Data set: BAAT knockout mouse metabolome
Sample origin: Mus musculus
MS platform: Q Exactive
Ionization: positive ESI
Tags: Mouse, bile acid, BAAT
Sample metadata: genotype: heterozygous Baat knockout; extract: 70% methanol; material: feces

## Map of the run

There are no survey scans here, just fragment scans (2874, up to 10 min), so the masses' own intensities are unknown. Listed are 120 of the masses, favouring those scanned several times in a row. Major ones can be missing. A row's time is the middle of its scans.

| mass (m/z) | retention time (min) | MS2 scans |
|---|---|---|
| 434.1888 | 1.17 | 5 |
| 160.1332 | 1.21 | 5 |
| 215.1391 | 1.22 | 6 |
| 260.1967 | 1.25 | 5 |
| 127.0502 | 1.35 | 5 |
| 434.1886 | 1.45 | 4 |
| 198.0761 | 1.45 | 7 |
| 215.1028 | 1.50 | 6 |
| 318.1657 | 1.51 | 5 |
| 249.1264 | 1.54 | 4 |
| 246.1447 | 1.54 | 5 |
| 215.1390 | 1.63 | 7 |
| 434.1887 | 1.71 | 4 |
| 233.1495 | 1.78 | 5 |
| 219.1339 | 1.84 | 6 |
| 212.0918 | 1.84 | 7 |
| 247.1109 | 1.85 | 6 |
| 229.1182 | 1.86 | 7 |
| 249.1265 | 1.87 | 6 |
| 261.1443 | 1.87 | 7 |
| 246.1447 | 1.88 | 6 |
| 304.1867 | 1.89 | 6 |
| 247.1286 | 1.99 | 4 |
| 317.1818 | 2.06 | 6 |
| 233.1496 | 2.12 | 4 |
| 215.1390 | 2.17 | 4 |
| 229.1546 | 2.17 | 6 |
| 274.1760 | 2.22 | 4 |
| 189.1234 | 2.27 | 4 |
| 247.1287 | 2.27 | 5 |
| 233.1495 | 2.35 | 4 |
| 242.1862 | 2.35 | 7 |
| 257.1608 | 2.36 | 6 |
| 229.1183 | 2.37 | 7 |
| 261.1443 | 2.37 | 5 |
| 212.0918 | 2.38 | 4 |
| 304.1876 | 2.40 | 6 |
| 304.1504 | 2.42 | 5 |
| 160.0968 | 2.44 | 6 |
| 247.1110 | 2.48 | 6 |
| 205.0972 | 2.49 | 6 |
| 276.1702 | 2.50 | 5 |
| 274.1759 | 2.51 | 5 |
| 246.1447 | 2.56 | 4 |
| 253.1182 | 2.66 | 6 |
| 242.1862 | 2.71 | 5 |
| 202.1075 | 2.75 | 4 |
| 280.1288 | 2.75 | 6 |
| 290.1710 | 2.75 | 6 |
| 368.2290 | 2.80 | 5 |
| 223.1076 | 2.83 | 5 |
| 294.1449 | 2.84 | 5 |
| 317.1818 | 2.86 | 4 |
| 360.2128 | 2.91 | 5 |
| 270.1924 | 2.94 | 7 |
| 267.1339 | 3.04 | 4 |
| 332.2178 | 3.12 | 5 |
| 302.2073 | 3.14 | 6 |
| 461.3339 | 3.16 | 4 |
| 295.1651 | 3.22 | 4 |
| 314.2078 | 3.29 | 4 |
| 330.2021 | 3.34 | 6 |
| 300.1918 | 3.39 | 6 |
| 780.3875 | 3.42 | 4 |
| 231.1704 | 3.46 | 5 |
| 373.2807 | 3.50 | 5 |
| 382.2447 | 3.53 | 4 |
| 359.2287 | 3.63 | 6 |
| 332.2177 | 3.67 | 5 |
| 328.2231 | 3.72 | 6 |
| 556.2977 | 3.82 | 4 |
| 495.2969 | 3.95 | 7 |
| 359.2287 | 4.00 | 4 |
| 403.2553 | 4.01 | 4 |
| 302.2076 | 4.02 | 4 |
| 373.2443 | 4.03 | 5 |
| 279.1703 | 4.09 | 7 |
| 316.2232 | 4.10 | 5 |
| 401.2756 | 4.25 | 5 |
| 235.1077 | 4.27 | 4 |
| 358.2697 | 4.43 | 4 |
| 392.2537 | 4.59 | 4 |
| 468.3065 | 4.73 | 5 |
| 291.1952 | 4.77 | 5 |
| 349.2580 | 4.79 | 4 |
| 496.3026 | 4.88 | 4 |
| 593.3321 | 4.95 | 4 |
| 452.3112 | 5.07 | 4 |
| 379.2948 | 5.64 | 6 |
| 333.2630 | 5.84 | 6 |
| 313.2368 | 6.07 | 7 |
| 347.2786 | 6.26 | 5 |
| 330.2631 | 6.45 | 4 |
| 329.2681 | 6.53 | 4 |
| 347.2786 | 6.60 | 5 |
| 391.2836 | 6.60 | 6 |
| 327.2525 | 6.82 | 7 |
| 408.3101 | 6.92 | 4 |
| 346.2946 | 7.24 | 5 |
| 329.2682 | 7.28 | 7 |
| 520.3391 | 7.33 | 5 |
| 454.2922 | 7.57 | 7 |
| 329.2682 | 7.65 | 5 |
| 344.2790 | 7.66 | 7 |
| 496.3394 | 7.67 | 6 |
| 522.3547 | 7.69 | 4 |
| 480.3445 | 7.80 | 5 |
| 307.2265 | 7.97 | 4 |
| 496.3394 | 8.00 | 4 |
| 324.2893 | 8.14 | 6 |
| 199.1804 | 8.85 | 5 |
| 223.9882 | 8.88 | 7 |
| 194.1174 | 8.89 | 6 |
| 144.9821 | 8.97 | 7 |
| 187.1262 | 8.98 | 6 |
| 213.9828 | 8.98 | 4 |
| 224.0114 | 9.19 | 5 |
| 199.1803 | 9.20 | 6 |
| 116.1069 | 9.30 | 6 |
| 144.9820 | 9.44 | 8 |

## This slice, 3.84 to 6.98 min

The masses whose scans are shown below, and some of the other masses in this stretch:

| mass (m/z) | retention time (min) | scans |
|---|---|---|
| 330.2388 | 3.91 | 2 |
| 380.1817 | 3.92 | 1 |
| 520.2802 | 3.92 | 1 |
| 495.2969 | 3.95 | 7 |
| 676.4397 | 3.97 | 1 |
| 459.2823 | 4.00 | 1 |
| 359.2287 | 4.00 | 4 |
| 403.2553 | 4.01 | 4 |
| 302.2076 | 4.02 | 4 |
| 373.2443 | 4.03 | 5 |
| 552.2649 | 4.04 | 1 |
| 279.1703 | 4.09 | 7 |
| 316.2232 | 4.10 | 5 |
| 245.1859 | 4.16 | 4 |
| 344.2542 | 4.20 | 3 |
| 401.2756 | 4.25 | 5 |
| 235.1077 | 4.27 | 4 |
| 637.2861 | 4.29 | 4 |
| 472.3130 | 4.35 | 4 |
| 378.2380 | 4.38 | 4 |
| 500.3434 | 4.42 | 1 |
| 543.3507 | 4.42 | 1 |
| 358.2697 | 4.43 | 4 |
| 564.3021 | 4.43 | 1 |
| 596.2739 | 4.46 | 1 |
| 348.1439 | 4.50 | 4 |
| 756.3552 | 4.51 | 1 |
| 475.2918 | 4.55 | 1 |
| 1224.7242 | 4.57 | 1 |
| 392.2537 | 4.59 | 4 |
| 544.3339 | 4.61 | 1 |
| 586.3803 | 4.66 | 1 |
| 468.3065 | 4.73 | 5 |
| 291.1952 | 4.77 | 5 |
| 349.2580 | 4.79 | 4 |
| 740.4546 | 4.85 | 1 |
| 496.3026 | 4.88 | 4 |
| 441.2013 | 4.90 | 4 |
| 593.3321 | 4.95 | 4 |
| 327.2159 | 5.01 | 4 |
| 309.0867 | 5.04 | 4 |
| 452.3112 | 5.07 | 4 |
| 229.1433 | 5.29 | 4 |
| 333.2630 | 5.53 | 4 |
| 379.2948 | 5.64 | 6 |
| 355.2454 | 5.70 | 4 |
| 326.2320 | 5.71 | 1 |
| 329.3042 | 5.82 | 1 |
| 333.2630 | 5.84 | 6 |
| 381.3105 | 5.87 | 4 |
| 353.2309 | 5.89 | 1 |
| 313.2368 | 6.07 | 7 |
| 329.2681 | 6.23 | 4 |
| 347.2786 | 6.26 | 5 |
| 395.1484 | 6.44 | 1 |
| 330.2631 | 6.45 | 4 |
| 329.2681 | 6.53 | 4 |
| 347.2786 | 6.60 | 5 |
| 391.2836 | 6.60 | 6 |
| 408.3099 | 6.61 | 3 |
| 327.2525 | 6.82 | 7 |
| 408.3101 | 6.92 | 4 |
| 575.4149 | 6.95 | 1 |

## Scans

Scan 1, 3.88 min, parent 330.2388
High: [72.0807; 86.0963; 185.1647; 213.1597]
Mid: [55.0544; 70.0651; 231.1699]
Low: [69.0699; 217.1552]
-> [M+H]+ of C16H31N3O4; a weak lead is Val-Val-Ile, CCC(C)C(NC(=O)C(NC(=O)C(N)C(C)C)C(C)C)C(=O)O or something close to it. Confidence 0.52.
Structure candidates for C16H31N3O4 [M+H]+, most likely first:
Val-Val-Ile, CCC(C)C(NC(=O)C(NC(=O)C(N)C(C)C)C(C)C)C(=O)O: 0.21
Val-Ile-Val, CCC(C)C(NC(=O)C(N)C(C)C)C(=O)NC(C(=O)O)C(C)C: 0.13
other: 0.66
Peak assignments:
55.0544 = C4H7+
70.0651 = C4H8N+
72.0807 = C4H10N+
86.0963 = C5H12N+
185.1647 = C10H21N2O+ (C6H11NO3 lost)
213.1597 = C11H21N2O2+ (C5H11NO2 lost)
231.1699 = C11H23N2O3+ (C5H9NO lost)

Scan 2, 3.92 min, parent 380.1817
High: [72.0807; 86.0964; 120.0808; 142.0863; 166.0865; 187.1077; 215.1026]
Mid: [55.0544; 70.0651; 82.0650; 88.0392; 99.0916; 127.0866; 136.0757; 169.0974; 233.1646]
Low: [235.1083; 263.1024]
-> [M+H]+ of C18H25N3O6; a weak lead is Val-Asp-Phe, CC(C)C(N)C(=O)NC(CC(=O)O)C(=O)NC(Cc1ccccc1)C(=O)O or something close to it. Confidence 0.55.
Peak assignments:
55.0544 = C4H7+
70.0651 = C4H8N+
72.0807 = C4H10N+
82.0650 = C5H8N+
86.0964 = C5H12N+
88.0392 = C3H6NO2+
99.0916 = C5H11N2+
120.0808 = C8H10N+
127.0866 = C6H11N2O+
136.0757 = C8H10NO+
142.0863 = C7H12NO2+
166.0865 = C9H12NO2+
169.0974 = C8H13N2O2+
187.1077 = C8H15N2O3+ (C10H11NO3 lost)
215.1026 = C9H15N2O4+ (C9H11NO2 lost)
233.1646 = C14H21N2O+ (C4H5NO5 lost)
235.1083 = C12H15N2O3+ (C6H11NO3 lost)
263.1024 = C13H15N2O4+ (C5H11NO2 lost)

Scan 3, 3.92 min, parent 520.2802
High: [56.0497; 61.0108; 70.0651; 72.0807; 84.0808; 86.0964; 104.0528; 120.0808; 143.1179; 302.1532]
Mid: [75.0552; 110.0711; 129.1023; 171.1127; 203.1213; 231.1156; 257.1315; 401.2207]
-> Ranked ion formulas (unconfirmed): C22H42N5O7S+, score 0.09. Fragments with one fitting formula: 171.1127 C8H15N2O2+, 143.1179 C7H15N2O+, 129.1023 C6H13N2O+, 120.0808 C8H10N+, 110.0711 C5H8N3+, 86.0964 C5H12N+, 84.0808 C5H10N+, 75.0552 C2H7N2O+, 72.0807 C4H10N+, 70.0651 C4H8N+, 56.0497 C3H6N+. Possible markers: 120.0808 (phenylalanine immonium), 86.0964 (leucine or isoleucine immonium), 84.0808 (lysine or pipecolate immonium).

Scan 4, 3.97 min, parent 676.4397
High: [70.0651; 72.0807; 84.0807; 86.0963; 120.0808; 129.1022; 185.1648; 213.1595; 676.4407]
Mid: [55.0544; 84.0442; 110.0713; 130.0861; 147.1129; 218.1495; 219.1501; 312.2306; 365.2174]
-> Likely formula C34H57N7O7 ([M+H]+, ion C34H58N7O7+). Confidence 0.99.
Peak assignments:
55.0544 = C4H7+
70.0651 = C4H8N+
72.0807 = C4H10N+
84.0442 = C4H6NO+
84.0807 = C5H10N+
86.0963 = C5H12N+
110.0713 = C5H8N3+
120.0808 = C8H10N+
129.1022 = C6H13N2O+
130.0861 = C6H12NO2+
147.1129 = C6H15N2O2+
185.1648 = C10H21N2O+
213.1595 = C11H21N2O2+
218.1495 = C9H20N3O3+
365.2174 = C18H29N4O4+
676.4407 = C34H58N7O7+ precursor

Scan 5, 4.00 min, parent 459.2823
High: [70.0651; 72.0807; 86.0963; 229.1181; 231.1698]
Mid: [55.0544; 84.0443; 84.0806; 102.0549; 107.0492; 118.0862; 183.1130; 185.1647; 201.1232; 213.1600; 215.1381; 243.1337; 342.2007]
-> Likely formula C21H38N4O7 ([M+H]+, ion C21H39N4O7+). Confidence 0.96.
Structure candidates for C21H38N4O7 [M+H]+, most likely first:
CC(C)CC(NC(=O)C(NC(=O)C(N)CCC(=O)O)C(C)C)C(=O)NC(C(=O)O)C(C)C (in silico): 0.16
other: 0.84
Peak assignments:
55.0544 = C4H7+
70.0651 = C4H8N+
72.0807 = C4H10N+
84.0443 = C4H6NO+
84.0806 = C5H10N+
86.0963 = C5H12N+
102.0549 = C4H8NO2+
107.0492 = C7H7O+
118.0862 = C5H12NO2+
183.1130 = C9H15N2O2+
185.1647 = C10H21N2O+
201.1232 = C9H17N2O3+
213.1600 = C11H21N2O2+
215.1381 = C10H19N2O3+
229.1181 = C10H17N2O4+
231.1698 = C11H23N2O3+
243.1337 = C11H19N2O4+

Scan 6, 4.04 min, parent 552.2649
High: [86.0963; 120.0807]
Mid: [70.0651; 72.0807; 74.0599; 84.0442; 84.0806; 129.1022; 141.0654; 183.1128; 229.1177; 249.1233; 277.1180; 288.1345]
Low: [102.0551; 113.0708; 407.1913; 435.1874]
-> Fragments with one fitting formula: 141.0654 C6H9N2O2+, 129.1022 C6H13N2O+, 120.0807 C8H10N+, 86.0963 C5H12N+, 84.0806 C5H10N+, 84.0442 C4H6NO+, 74.0599 C3H8NO+, 72.0807 C4H10N+, 70.0651 C4H8N+. Possible markers: 120.0807 (phenylalanine immonium), 86.0963 (leucine or isoleucine immonium).

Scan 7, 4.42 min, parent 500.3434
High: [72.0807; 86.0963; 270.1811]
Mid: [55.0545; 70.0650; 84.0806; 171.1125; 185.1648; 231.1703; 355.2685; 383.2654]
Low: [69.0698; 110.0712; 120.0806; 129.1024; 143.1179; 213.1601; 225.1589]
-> Likely formula C24H45N5O6 ([M+H]+, ion C24H46N5O6+). Confidence 1.00. Class: Polypeptides.
Peak assignments:
55.0545 = C4H7+
69.0698 = C5H9+
70.0650 = C4H8N+
72.0807 = C4H10N+
84.0806 = C5H10N+
86.0963 = C5H12N+
129.1024 = C6H13N2O+
143.1179 = C7H15N2O+
171.1125 = C8H15N2O2+
185.1648 = C10H21N2O+
225.1589 = C12H21N2O2+
231.1703 = C11H23N2O3+
270.1811 = C13H24N3O3+
383.2654 = C19H35N4O4+ (C5H11NO2 lost)

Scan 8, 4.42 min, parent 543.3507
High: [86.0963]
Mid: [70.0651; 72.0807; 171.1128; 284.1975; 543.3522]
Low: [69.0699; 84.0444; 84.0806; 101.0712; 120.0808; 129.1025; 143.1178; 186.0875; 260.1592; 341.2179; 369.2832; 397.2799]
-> Likely formula C25H46N6O7 ([M+H]+, ion C25H47N6O7+). Confidence 0.91.
Peak assignments:
69.0699 = C5H9+
70.0651 = C4H8N+
72.0807 = C4H10N+
84.0806 = C5H10N+
86.0963 = C5H12N+
120.0808 = C8H10N+
171.1128 = C8H15N2O2+
284.1975 = C14H26N3O3+
543.3522 = C25H47N6O7+ precursor

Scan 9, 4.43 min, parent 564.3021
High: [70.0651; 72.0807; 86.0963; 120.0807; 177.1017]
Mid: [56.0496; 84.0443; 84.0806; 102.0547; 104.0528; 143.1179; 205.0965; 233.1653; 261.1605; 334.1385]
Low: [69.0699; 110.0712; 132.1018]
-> Best ion formula, uncertain: C27H42N5O8+. This spectrum alone may not be enough to confirm it. Confidence 0.68.
Peak assignments:
56.0496 = C3H6N+
69.0699 = C5H9+
70.0651 = C4H8N+
72.0807 = C4H10N+
84.0443 = C4H6NO+
84.0806 = C5H10N+
86.0963 = C5H12N+
102.0547 = C4H8NO2+
110.0712 = C5H8N3+
120.0807 = C8H10N+
132.1018 = C6H14NO2+
143.1179 = C7H15N2O+
177.1017 = C10H13N2O+
205.0965 = C11H13N2O2+
233.1653 = C14H21N2O+
261.1605 = C15H21N2O2+
334.1385 = C16H20N3O5+

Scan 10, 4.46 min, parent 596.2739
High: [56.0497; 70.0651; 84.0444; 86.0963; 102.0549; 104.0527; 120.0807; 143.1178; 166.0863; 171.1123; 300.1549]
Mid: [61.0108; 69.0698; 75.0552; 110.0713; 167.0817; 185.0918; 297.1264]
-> Likely formula C27H41N5O8S ([M+H]+, ion C27H42N5O8S+). Confidence 0.97.
Structure candidates for C27H41N5O8S [M+H]+, most likely first:
CCC(C)C(NC(=O)CN)C(=O)NC(CCC(=O)O)C(=O)NC(CCSC)C(=O)NC(Cc1ccccc1)C(=O)O (in silico): 0.12
other: 0.88
Peak assignments:
56.0497 = C3H6N+
61.0108 = C2H5S+
69.0698 = C5H9+
70.0651 = C4H8N+
75.0552 = C2H7N2O+
84.0444 = C4H6NO+
86.0963 = C5H12N+
102.0549 = C4H8NO2+
104.0527 = C4H10NS+
110.0713 = C5H8N3+
120.0807 = C8H10N+
143.1178 = C7H15N2O+
166.0863 = C9H12NO2+
167.0817 = C8H11N2O2+
171.1123 = C8H15N2O2+
185.0918 = C8H13N2O3+
300.1549 = C13H22N3O5+

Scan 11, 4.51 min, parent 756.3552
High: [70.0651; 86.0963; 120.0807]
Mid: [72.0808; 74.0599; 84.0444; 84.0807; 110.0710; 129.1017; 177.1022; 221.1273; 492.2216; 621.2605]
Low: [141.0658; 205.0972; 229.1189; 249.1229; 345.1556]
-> Ranked ion formulas (unconfirmed): C35H54N3O15+, score 0.08. Fragments with one fitting formula: 120.0807 C8H10N+, 110.0710 C5H8N3+, 86.0963 C5H12N+, 84.0807 C5H10N+, 84.0444 C4H6NO+, 74.0599 C3H8NO+, 72.0808 C4H10N+, 70.0651 C4H8N+. Possible markers: 120.0807 (phenylalanine immonium), 86.0963 (leucine or isoleucine immonium), 70.0651 (proline immonium).

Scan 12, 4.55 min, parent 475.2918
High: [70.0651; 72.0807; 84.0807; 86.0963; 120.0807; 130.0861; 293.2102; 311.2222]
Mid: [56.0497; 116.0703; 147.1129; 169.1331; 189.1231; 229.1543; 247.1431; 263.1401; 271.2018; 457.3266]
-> Likely formula C25H38N4O5 ([M+H]+, ion C25H39N4O5+). This scan alone may not settle the call. Confidence 0.90.
Structure candidates for C25H38N4O5 [M+H]+, most likely first:
CCC(C)C(NC(=O)C1CCCN1C(=O)C(N)Cc1ccccc1)C(=O)NC(C(=O)O)C(C)C: 0.06
CC(C)CC(NC(=O)C1CCCN1C(=O)C(N)Cc1ccccc1)C(=O)NC(C(=O)O)C(C)C (in silico): 0.06
other: 0.88
Peak assignments:
56.0497 = C3H6N+
70.0651 = C4H8N+
72.0807 = C4H10N+
84.0807 = C5H10N+
86.0963 = C5H12N+
116.0703 = C5H10NO2+
120.0807 = C8H10N+
130.0861 = C6H12NO2+
147.1129 = C6H15N2O2+
169.1331 = C9H17N2O+
189.1231 = C8H17N2O3+
229.1543 = C11H21N2O3+
247.1431 = C14H19N2O2+
271.2018 = C14H27N2O3+
293.2102 = C18H29O3+ (C7H10N4O2 lost)

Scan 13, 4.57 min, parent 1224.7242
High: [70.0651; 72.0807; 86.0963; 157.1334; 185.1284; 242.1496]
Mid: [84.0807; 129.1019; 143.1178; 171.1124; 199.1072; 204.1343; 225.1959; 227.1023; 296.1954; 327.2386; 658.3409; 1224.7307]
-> Fragments with one fitting formula: 171.1124 C8H15N2O2+, 157.1334 C8H17N2O+, 143.1178 C7H15N2O+, 129.1019 C6H13N2O+, 86.0963 C5H12N+, 84.0807 C5H10N+, 72.0807 C4H10N+, 70.0651 C4H8N+. Possible markers: 86.0963 (leucine or isoleucine immonium), 70.0651 (proline immonium).

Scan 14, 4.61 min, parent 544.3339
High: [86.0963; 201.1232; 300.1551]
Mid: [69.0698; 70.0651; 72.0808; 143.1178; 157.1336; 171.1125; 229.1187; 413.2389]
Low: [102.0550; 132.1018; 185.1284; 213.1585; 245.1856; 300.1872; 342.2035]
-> Best ion formula, uncertain: C25H46N5O8+. Confidence 0.69.
Peak assignments:
69.0698 = C5H9+
70.0651 = C4H8N+
72.0808 = C4H10N+
86.0963 = C5H12N+
102.0550 = C4H8NO2+
132.1018 = C6H14NO2+
143.1178 = C7H15N2O+
157.1336 = C8H17N2O+
171.1125 = C8H15N2O2+
185.1284 = C9H17N2O2+
201.1232 = C9H17N2O3+
229.1187 = C10H17N2O4+
245.1856 = C12H25N2O3+
300.1551 = C13H22N3O5+
300.1872 = C9H26N5O6+
413.2389 = C19H33N4O6+ (C6H13NO2 lost)

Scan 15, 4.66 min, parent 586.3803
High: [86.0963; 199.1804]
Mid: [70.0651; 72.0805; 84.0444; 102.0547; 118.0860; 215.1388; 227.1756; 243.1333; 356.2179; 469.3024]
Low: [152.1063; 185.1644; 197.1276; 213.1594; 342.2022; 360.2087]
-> Likely formula C28H51N5O8 ([M+H]+, ion C28H52N5O8+). Confidence 0.87.
Peak assignments:
70.0651 = C4H8N+
72.0805 = C4H10N+
84.0444 = C4H6NO+
86.0963 = C5H12N+
102.0547 = C4H8NO2+
118.0860 = C5H12NO2+
199.1804 = C11H23N2O+
215.1388 = C10H19N2O3+
227.1756 = C12H23N2O2+
243.1333 = C11H19N2O4+
356.2179 = C17H30N3O5+
469.3024 = C23H41N4O6+ (C5H11NO2 lost)

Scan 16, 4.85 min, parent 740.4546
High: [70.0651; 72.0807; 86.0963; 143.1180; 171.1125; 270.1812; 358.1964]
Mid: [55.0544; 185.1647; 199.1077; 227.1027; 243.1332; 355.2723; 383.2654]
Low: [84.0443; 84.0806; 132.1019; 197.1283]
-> Composition C35H62N7O10+; not identified further. Confidence 0.98.
Peak assignments:
55.0544 = C4H7+
70.0651 = C4H8N+
72.0807 = C4H10N+
84.0806 = C5H10N+
86.0963 = C5H12N+
132.1019 = C6H14NO2+
143.1180 = C7H15N2O+
171.1125 = C8H15N2O2+
185.1647 = C10H21N2O+
197.1283 = C10H17N2O2+
199.1077 = C9H15N2O3+
227.1027 = C10H15N2O4+
243.1332 = C11H19N2O4+
270.1812 = C13H24N3O3+
358.1964 = C16H28N3O6+
383.2654 = C19H35N4O4+

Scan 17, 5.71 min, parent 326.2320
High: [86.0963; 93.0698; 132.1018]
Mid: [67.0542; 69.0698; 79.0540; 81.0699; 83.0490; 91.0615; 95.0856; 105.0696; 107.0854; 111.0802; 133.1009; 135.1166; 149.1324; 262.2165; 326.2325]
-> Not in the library, but it fragments like FA 11:1 amide of leucine offset by +27.9949 = +CO. Formula C18H31NO4, [M+H]+. The formula is firmer than the structure.
Peak assignments:
67.0542 = C5H7+
69.0698 = C5H9+
79.0540 = C6H7+
81.0699 = C6H9+
83.0490 = C5H7O+
86.0963 = C5H12N+
93.0698 = C7H9+
95.0856 = C7H11+
107.0854 = C8H11+
111.0802 = C7H11O+
132.1018 = C6H14NO2+ (C12H18O2 lost)
149.1324 = C11H17+ (C7H15NO4 lost)
326.2325 = C18H32NO4+ precursor

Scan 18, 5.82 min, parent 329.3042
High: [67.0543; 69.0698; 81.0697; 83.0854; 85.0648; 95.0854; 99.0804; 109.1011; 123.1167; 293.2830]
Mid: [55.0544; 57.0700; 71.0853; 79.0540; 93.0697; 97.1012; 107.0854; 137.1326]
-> Likely formula C20H40O3 ([M+H]+, ion C20H41O3+). Confidence 0.76.
Peak assignments:
55.0544 = C4H7+
57.0700 = C4H9+
67.0543 = C5H7+
69.0698 = C5H9+
71.0853 = C5H11+
79.0540 = C6H7+
81.0697 = C6H9+
83.0854 = C6H11+
85.0648 = C5H9O+
93.0697 = C7H9+
95.0854 = C7H11+
97.1012 = C7H13+
99.0804 = C6H11O+
107.0854 = C8H11+
109.1011 = C8H13+
123.1167 = C9H15+
137.1326 = C10H17+
293.2830 = C20H37O+ (2 H2O lost)

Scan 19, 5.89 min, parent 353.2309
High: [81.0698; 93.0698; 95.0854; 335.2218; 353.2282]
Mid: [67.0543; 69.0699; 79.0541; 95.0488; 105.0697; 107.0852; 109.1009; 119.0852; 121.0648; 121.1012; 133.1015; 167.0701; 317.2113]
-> Level 3: related to the [M+H]+ ion of Isomuronic acid, CC(=O)CCCCCCCCCCCCCC1OC(=O)C(C)=C1C(=O)O, with -CH2 (-14.0157 Da). Ion C20H33O5+, neutral C20H32O5. Treat the relationship as a lead only.
Peak assignments:
67.0543 = C5H7+
69.0699 = C5H9+
79.0541 = C6H7+
81.0698 = C6H9+
93.0698 = C7H9+
95.0488 = C6H7O+
95.0854 = C7H11+
105.0697 = C8H9+
107.0852 = C8H11+
109.1009 = C8H13+
119.0852 = C9H11+
121.0648 = C8H9O+
121.1012 = C9H13+
133.1015 = C10H13+
317.2113 = C20H29O3+ (2 H2O lost)
335.2218 = C20H31O4+ (H2O lost)
353.2282 = C20H33O5+ precursor

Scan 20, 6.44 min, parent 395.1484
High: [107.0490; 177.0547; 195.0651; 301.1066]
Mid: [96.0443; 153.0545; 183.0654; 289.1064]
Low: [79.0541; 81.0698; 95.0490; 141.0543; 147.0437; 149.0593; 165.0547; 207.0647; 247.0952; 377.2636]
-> Composition C23H23O6+; not identified further. Confidence 1.00.
Peak assignments:
107.0490 = C7H7O+
153.0545 = C8H9O3+
177.0547 = C10H9O3+
183.0654 = C9H11O4+
195.0651 = C10H11O4+
289.1064 = C16H17O5+ (C7H6O lost)
301.1066 = C17H17O5+ (C6H6O lost)

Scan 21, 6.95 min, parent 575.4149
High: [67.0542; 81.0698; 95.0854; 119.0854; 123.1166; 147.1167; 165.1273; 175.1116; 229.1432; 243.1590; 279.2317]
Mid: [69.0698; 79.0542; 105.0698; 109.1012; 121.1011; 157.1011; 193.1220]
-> Likely formula C31H58O9 ([M+H]+, ion C31H59O9+). Confidence 0.98.
Peak assignments:
67.0542 = C5H7+
69.0698 = C5H9+
79.0542 = C6H7+
81.0698 = C6H9+
95.0854 = C7H11+
105.0698 = C8H9+
109.1012 = C8H13+
119.0854 = C9H11+
121.1011 = C9H13+
123.1166 = C9H15+
147.1167 = C11H15+
157.1011 = C12H13+
165.1273 = C11H17O+
175.1116 = C12H15O+
193.1220 = C12H17O2+
229.1432 = C12H21O4+
243.1590 = C13H23O4+
279.2317 = C18H31O2+

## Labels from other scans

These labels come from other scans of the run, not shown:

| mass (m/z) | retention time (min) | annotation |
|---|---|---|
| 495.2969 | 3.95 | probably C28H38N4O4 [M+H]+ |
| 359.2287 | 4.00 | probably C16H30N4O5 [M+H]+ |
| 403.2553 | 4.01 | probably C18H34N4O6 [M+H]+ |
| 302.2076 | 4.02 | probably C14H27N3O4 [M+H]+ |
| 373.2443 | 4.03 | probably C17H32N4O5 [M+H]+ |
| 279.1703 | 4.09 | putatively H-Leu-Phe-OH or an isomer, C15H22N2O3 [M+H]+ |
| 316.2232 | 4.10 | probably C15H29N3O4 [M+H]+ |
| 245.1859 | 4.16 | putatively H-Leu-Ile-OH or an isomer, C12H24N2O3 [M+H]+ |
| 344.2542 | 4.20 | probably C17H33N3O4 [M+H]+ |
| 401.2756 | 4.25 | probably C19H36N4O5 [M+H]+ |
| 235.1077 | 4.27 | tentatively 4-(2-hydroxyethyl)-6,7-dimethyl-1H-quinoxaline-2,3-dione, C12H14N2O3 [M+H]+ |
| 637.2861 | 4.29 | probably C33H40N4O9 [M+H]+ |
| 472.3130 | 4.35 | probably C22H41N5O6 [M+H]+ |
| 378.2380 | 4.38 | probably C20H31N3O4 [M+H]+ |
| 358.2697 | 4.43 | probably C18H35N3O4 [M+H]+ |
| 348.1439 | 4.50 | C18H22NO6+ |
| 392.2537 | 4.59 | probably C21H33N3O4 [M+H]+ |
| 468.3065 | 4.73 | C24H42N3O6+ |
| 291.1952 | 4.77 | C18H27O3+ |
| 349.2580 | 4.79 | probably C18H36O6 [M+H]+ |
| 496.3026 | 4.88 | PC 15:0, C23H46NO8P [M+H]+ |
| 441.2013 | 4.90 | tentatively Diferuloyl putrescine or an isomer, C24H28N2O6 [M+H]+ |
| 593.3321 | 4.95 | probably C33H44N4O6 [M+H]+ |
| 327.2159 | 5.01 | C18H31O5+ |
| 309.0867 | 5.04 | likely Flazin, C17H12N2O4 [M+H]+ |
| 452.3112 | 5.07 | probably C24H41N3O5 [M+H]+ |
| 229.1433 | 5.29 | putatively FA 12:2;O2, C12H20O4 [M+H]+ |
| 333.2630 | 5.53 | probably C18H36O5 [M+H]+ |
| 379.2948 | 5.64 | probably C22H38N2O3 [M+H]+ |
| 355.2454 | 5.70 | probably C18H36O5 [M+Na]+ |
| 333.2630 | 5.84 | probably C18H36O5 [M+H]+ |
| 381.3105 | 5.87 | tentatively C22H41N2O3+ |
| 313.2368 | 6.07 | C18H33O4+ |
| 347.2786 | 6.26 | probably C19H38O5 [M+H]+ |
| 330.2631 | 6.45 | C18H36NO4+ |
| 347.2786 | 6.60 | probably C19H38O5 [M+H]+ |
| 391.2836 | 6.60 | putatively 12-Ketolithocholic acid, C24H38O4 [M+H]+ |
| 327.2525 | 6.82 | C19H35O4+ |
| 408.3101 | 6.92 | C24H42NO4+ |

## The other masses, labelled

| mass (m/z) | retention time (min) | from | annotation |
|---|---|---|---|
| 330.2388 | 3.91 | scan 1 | tentatively Val-Val-Ile or an isomer, C16H31N3O4 [M+H]+ |
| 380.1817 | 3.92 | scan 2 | tentatively Val-Asp-Phe or an isomer, C18H25N3O6 [M+H]+ |
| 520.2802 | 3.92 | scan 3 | unlabelled |
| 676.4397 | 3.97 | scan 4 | probably C34H57N7O7 [M+H]+ |
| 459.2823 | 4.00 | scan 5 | probably C21H38N4O7 [M+H]+ |
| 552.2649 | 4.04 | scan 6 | unlabelled |
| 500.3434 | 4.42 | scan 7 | probably C24H45N5O6 [M+H]+ |
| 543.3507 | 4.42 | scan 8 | probably C25H46N6O7 [M+H]+ |
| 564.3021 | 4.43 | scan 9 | tentatively C27H42N5O8+ |
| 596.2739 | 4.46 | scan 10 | probably C27H41N5O8S [M+H]+ |
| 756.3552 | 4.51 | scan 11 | unlabelled |
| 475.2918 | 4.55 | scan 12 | probably C25H38N4O5 [M+H]+ |
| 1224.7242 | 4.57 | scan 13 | unlabelled |
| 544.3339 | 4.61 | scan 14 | tentatively C25H46N5O8+ |
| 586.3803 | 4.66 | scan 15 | probably C28H51N5O8 [M+H]+ |
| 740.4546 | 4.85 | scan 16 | C35H62N7O10+ |
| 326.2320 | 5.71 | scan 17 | probably C18H31NO4 [M+H]+ |
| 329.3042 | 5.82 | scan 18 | probably C20H40O3 [M+H]+ |
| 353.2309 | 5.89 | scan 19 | probably C20H32O5 [M+H]+ |
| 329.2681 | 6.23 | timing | probably [M+H-H2O]+ of the molecule that gives 347.2786 (C19H38O5) |
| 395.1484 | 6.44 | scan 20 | C23H23O6+ |
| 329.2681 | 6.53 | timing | probably [M+H-H2O]+ of the molecule that gives 347.2786 (C19H38O5) |
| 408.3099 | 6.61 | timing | probably [M+NH4]+ of the molecule that gives 391.2836 (putatively 12-Ketolithocholic acid) |
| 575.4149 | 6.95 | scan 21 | probably C31H58O9 [M+H]+ |

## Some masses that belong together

- At 6.26 min, 2 masses probably come from one molecule, C19H38O5: 347.2786 [M+H]+ and 329.2681 [M+H-H2O]+.
- At 6.60 min, 2 masses probably come from one molecule, C19H38O5: 347.2786 [M+H]+ and 329.2681 [M+H-H2O]+.
- At 6.60 min, 2 masses probably come from one molecule, putatively 12-Ketolithocholic acid (C24H38O4): 391.2836 [M+H]+ and 408.3099 [M+NH4]+.